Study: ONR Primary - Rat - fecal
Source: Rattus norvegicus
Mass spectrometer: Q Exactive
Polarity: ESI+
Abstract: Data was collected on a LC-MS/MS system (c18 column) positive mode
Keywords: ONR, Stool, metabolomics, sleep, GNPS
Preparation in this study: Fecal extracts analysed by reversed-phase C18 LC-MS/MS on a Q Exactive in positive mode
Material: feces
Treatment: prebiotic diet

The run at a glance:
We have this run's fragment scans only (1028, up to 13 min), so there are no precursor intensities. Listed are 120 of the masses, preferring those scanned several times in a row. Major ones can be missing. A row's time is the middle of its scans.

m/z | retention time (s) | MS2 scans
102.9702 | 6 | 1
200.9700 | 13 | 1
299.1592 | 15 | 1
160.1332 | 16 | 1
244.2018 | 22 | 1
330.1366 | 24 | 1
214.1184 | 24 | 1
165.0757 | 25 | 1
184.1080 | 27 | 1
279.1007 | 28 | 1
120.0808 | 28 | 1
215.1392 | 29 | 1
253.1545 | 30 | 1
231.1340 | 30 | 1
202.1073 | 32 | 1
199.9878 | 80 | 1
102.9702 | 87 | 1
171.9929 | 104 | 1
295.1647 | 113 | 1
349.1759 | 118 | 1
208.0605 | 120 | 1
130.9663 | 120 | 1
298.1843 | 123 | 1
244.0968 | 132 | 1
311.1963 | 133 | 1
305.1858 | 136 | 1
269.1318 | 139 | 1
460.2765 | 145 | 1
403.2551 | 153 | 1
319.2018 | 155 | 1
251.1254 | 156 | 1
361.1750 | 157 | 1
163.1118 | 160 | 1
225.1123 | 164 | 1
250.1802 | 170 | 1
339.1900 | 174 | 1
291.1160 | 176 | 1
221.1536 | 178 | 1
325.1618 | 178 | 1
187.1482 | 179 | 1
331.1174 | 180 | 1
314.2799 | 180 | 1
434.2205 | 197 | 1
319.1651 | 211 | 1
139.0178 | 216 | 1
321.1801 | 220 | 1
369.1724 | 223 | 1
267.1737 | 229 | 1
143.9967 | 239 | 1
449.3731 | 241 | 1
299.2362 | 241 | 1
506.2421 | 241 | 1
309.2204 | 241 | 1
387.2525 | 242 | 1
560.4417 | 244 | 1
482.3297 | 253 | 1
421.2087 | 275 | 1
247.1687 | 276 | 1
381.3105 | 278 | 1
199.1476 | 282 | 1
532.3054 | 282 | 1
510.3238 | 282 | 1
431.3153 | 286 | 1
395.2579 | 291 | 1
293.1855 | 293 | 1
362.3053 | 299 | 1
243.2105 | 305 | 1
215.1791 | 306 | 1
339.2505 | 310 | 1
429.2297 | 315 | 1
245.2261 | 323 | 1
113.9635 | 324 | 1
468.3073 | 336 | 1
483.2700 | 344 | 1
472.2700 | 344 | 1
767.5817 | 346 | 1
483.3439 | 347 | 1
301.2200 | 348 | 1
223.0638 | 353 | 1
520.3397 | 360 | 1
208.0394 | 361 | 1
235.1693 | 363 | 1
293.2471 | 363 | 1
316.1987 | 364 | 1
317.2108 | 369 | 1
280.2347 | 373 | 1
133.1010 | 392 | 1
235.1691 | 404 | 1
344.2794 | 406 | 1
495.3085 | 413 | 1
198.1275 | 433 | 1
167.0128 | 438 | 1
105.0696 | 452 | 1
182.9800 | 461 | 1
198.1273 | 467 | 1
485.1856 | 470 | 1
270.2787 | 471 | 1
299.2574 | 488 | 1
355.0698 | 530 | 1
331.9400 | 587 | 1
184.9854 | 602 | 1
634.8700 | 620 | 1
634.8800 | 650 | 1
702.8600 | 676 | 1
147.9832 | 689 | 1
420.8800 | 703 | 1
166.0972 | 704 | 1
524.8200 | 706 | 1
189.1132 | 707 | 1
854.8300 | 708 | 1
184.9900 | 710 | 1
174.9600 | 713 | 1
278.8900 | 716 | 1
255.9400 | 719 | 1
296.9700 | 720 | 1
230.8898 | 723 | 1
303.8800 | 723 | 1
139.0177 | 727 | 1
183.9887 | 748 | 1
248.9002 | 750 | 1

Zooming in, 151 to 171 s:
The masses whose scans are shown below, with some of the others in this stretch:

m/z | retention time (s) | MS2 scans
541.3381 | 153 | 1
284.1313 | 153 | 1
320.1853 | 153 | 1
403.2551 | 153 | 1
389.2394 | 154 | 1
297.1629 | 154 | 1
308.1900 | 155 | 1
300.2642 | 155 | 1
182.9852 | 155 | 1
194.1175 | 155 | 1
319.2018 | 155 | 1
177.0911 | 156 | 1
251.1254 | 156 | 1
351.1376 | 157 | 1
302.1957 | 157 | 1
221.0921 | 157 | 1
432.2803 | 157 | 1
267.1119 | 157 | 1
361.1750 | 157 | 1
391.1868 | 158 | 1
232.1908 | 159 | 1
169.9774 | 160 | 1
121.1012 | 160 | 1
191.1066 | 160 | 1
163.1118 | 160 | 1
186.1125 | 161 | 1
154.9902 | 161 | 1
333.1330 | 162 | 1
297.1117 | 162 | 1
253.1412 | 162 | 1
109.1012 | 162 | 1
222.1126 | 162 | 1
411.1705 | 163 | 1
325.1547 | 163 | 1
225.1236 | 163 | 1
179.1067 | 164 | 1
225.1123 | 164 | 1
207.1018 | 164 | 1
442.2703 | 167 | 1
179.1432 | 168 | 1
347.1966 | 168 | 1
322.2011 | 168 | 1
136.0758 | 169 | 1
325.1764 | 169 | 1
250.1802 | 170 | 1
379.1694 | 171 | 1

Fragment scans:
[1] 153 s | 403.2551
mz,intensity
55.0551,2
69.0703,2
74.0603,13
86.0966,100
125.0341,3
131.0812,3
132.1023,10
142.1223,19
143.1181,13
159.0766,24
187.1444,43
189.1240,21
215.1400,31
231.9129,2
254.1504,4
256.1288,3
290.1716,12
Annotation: Ion C18H35N4O6+, likely [M+H]+ of C18H34N4O6; structure open. (p = 0.99) Class: Polypeptides.

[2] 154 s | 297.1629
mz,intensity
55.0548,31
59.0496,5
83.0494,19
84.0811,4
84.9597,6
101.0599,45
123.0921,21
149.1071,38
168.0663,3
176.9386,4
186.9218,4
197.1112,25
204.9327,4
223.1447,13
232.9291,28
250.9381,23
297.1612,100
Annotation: Fragments with one fitting formula: 149.1071 C9H13N2+, 123.0921 C7H11N2+, 101.0599 C5H9O2+, 83.0494 C5H7O+, 55.0548 C4H7+. Ranked ion formulas (unconfirmed): C15H25N2O2S+, score 0.57. Top candidate: [M+H]+ of C15H24N2O2S.

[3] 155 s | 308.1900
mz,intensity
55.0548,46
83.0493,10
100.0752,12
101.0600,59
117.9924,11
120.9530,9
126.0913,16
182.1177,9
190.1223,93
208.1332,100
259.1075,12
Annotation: Fragments with one fitting formula: 101.0600 C5H9O2+, 83.0493 C5H7O+, 55.0548 C4H7+. Ranked ion formulas (unconfirmed): C14H30NO4S+, score 0.25.

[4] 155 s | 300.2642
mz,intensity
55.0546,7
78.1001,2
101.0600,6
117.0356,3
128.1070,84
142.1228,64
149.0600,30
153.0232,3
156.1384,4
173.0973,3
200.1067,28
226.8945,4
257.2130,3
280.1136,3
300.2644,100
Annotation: Tentative composition C16H34N3O2+. A better scan would help confirm this. (p = 0.89)

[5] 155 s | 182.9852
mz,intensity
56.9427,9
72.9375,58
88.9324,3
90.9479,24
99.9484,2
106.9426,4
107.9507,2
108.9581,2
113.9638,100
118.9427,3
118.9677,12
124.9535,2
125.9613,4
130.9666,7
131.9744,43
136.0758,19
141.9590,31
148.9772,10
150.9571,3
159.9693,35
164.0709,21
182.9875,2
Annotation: Likely inorganic or metal-containing ion. (p = 0.80)

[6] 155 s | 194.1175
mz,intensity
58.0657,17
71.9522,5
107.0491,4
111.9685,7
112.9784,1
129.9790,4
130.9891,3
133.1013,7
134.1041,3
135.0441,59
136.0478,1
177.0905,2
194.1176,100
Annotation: Mass differences fit C3H9N to 135.0441. Fragments: 135.0441 C8H7O2+, 133.1013 C10H13+, 107.0491 C7H7O+, 58.0657 C3H8N+. Tentatively (4-carboxyphenyl)methyl-trimethylazanium, C[N+](C)(C)Cc1ccc(C(=O)O)cc1 or a related isomer (C11H16NO2, [M]+). (p = 0.52).
Structure candidates for C11H16NO2 [M]+, most likely first: (4-carboxyphenyl)methyl-trimethylazanium, C[N+](C)(C)Cc1ccc(C(=O)O)cc1 (47%); (3-carboxyphenyl)methyl-trimethylazanium, C[N+](C)(C)Cc1cccc(C(=O)O)c1 (6%); something else (47%)

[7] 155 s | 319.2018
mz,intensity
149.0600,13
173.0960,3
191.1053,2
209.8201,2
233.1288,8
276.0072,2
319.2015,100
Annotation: Tentative composition C18H27N2O3+. A better scan would help confirm this. (p = 0.71)

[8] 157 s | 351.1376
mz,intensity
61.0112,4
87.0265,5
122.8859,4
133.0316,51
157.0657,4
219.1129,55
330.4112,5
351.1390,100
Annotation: Ranked ion formulas (unconfirmed): C17H23N2O4S+, score 0.14.

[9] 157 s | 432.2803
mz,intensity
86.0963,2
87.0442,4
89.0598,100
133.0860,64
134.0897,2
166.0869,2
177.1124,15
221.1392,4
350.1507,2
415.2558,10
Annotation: Fragments: 177.1124 C8H17O4+, 133.0860 C6H13O3+, 89.0598 C4H9O2+. [M+NH4]+ of C18H38O10, probably Nonaethylene glycol, OCCOCCOCCOCCOCCOCCOCCOCCOCCO. (p = 0.88). Class: Organooxygen compounds.
Structure candidates for C18H38O10 [M+NH4]+, most likely first: Nonaethylene glycol, OCCOCCOCCOCCOCCOCCOCCOCCOCCO (88%); something else (12%)

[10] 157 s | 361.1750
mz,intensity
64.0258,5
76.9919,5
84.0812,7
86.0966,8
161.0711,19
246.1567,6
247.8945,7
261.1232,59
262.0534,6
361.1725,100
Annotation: Tentative composition C17H26N2NaO5+. Another ion of the same compound would help confirm this. (p = 0.59)

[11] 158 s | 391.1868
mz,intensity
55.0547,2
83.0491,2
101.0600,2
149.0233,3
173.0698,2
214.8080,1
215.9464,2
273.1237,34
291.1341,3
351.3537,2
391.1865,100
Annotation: Fragments with one fitting formula: 101.0600 C5H9O2+, 83.0491 C5H7O+, 55.0547 C4H7+. Ranked ion formulas (unconfirmed): C20H27N2O6+, score 0.30.

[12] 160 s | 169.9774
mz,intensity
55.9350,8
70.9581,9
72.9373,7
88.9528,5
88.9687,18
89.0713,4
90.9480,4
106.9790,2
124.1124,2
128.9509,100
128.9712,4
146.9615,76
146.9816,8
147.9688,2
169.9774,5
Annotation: Likely inorganic or metal-containing ion. (p = 0.80)

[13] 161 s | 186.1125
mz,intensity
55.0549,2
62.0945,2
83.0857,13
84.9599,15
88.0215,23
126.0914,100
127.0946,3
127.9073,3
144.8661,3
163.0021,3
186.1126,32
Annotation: Mass differences fit C2H4O2 to 126.0914. Ion C9H16NO3+, likely [M+H]+ of C9H15NO3; structure open. A better scan would help confirm this. (p = 0.89)

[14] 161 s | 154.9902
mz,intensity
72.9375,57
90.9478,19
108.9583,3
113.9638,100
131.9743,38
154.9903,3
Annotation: Likely inorganic or metal-containing ion. (p = 0.80)

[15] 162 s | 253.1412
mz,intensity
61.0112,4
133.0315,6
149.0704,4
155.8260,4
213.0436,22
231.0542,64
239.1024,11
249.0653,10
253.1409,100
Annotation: Tentative composition C12H22NaO4+. Another ion of the same compound would help confirm this.

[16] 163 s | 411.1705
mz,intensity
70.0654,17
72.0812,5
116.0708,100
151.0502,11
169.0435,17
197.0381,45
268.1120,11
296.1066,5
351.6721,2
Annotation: Fragments with one fitting formula: 116.0708 C5H10NO2+, 72.0812 C4H10N+, 70.0654 C4H8N+. Often a marker: 70.0654 (proline immonium); isomers are possible. Ranked ion formulas (unconfirmed): C26H23N2O3+, score 0.23.

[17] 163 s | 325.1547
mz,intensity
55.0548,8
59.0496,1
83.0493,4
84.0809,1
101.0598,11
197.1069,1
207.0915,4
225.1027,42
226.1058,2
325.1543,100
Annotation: Level 4: C19H20N2O3 | [M+H]+.

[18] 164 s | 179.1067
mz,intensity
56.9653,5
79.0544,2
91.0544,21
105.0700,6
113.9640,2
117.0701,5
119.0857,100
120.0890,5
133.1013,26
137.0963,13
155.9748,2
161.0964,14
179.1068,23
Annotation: The ion is C11H15O2+. (p = 1.00)

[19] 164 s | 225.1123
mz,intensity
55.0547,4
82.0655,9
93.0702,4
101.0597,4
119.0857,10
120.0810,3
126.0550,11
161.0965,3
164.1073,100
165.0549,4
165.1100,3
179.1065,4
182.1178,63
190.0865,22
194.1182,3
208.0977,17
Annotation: Tentative composition C12H17O4+. Another ion of the same compound would help confirm this. Much of the strong signal is not assigned to this ion.

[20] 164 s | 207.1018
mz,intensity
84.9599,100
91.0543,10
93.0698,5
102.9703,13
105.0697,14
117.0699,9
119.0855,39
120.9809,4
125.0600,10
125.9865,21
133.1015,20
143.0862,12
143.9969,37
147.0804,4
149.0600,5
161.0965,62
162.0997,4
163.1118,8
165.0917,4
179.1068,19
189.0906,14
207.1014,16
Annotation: Mass differences fit H2O to 189.0906, CO to 179.1068, CH2O2 to 161.0965, C2H2O3 to 133.1015. Peaks explained: 189.0906 C12H13O2+, 179.1068 C11H15O2+, 161.0965 C11H13O+, 133.1015 C10H13+, 119.0855 C9H11+, 105.0697 C8H9+. The ion is C12H15O3+. (p = 1.00).
Structure candidates for C12H14O3 [M+H]+, most likely first: 4-methyl-2-oxatricyclo[6.3.1.04,12]dodec-7-ene-3,9-dione, CC12CCC=C3C(=O)CCC(OC1=O)C32 (8%); 3a,4,5,6,9,10-hexahydro-1H-benzo[d][1]benzofuran-2,8-dione, O=C1C=C2CCCC3OC(=O)CC23CC1 (8%); CC12CCC(=O)C1C1(C=CC(=O)O1)CC2 (6%); something else (78%)

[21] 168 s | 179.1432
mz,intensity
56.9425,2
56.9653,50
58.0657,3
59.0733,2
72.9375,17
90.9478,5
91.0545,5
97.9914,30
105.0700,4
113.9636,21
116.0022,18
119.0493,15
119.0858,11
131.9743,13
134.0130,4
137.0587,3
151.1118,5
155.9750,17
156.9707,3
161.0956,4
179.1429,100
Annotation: Tentative composition C12H19O+. A better scan would help confirm this. Much of the strong signal is not assigned to this ion.

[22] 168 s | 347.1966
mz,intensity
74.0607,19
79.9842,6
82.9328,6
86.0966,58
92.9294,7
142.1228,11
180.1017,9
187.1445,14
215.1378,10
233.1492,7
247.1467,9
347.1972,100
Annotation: Ranked ion formulas (unconfirmed): C19H27N2O4+, score 0.66. Top candidate: [M+H]+ of C19H26N2O4. Under C19H27N2O4+: fragments: 233.1492 C10H21N2O4+, 187.1445 C9H19N2O2+, 180.1017 C10H14NO2+, 142.1228 C8H16NO+, 86.0966 C5H12N+, 74.0607 C3H8NO+.

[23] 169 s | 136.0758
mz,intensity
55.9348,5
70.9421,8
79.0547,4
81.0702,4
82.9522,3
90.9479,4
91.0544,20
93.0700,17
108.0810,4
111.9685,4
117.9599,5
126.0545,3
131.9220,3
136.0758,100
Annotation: Mass differences fit CO to 108.0810, HNCO to 93.0700, CH3NO to 91.0544. Assigned product ions: 108.0810 C7H10N+, 93.0700 C7H9+, 91.0544 C7H7+, 81.0702 C6H9+. Tentative composition C8H10NO+. (p = 0.89)

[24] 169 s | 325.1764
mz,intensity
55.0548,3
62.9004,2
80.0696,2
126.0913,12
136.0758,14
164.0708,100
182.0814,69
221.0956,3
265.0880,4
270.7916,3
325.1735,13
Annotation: Tentative composition C19H26NaO3+. Another ion of the same compound would help confirm this. Much of the strong signal is not assigned to this ion.

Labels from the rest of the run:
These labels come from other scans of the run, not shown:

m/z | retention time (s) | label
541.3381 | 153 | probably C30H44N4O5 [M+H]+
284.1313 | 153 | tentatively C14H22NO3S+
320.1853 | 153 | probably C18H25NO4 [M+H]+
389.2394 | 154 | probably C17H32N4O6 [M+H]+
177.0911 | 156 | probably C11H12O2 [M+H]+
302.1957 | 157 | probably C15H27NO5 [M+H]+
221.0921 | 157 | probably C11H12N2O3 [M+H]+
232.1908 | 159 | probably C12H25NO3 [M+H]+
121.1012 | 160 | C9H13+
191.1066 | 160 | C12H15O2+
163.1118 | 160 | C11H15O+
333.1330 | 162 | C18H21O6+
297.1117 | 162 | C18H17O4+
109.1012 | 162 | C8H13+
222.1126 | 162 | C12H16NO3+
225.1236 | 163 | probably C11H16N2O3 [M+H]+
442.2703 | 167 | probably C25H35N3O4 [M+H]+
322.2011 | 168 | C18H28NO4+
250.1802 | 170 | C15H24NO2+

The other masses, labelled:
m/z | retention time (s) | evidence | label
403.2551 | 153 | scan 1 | probably C18H34N4O6 [M+H]+
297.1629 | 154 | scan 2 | unknown
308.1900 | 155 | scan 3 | unknown
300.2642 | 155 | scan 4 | tentatively C16H34N3O2+
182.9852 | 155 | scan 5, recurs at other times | probably an inorganic or metal-containing ion (perhaps background, or a peak's tail)
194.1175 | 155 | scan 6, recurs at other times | tentatively (4-carboxyphenyl)methyl-trimethylazanium or an isomer, C11H16NO2 [M]+, usually a lab contaminant (perhaps background, or a peak's tail)
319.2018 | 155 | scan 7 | tentatively C18H27N2O3+
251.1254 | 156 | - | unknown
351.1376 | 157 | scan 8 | unknown
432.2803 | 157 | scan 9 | likely Nonaethylene glycol, C18H38O10 [M+NH4]+, usually a lab contaminant
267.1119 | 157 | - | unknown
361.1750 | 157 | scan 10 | tentatively C17H26N2NaO5+
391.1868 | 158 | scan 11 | unknown
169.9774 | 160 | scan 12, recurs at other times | probably an inorganic or metal-containing ion (perhaps background, or a peak's tail)
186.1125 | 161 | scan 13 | probably C9H15NO3 [M+H]+
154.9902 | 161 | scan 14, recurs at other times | probably an inorganic or metal-containing ion (perhaps background, or a peak's tail)
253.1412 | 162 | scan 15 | tentatively C12H22NaO4+
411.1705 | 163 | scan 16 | unknown
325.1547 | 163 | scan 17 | probably C19H20N2O3 [M+H]+
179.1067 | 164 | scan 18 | C11H15O2+
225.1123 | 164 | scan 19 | tentatively C12H17O4+ (the spectrum may be mixed)
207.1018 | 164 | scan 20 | C12H15O3+
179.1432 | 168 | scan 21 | tentatively C12H19O+ (the spectrum may be mixed)
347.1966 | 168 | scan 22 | unknown
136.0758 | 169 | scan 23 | tentatively C8H10NO+
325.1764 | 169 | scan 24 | tentatively C19H26NaO3+ (the spectrum may be mixed)
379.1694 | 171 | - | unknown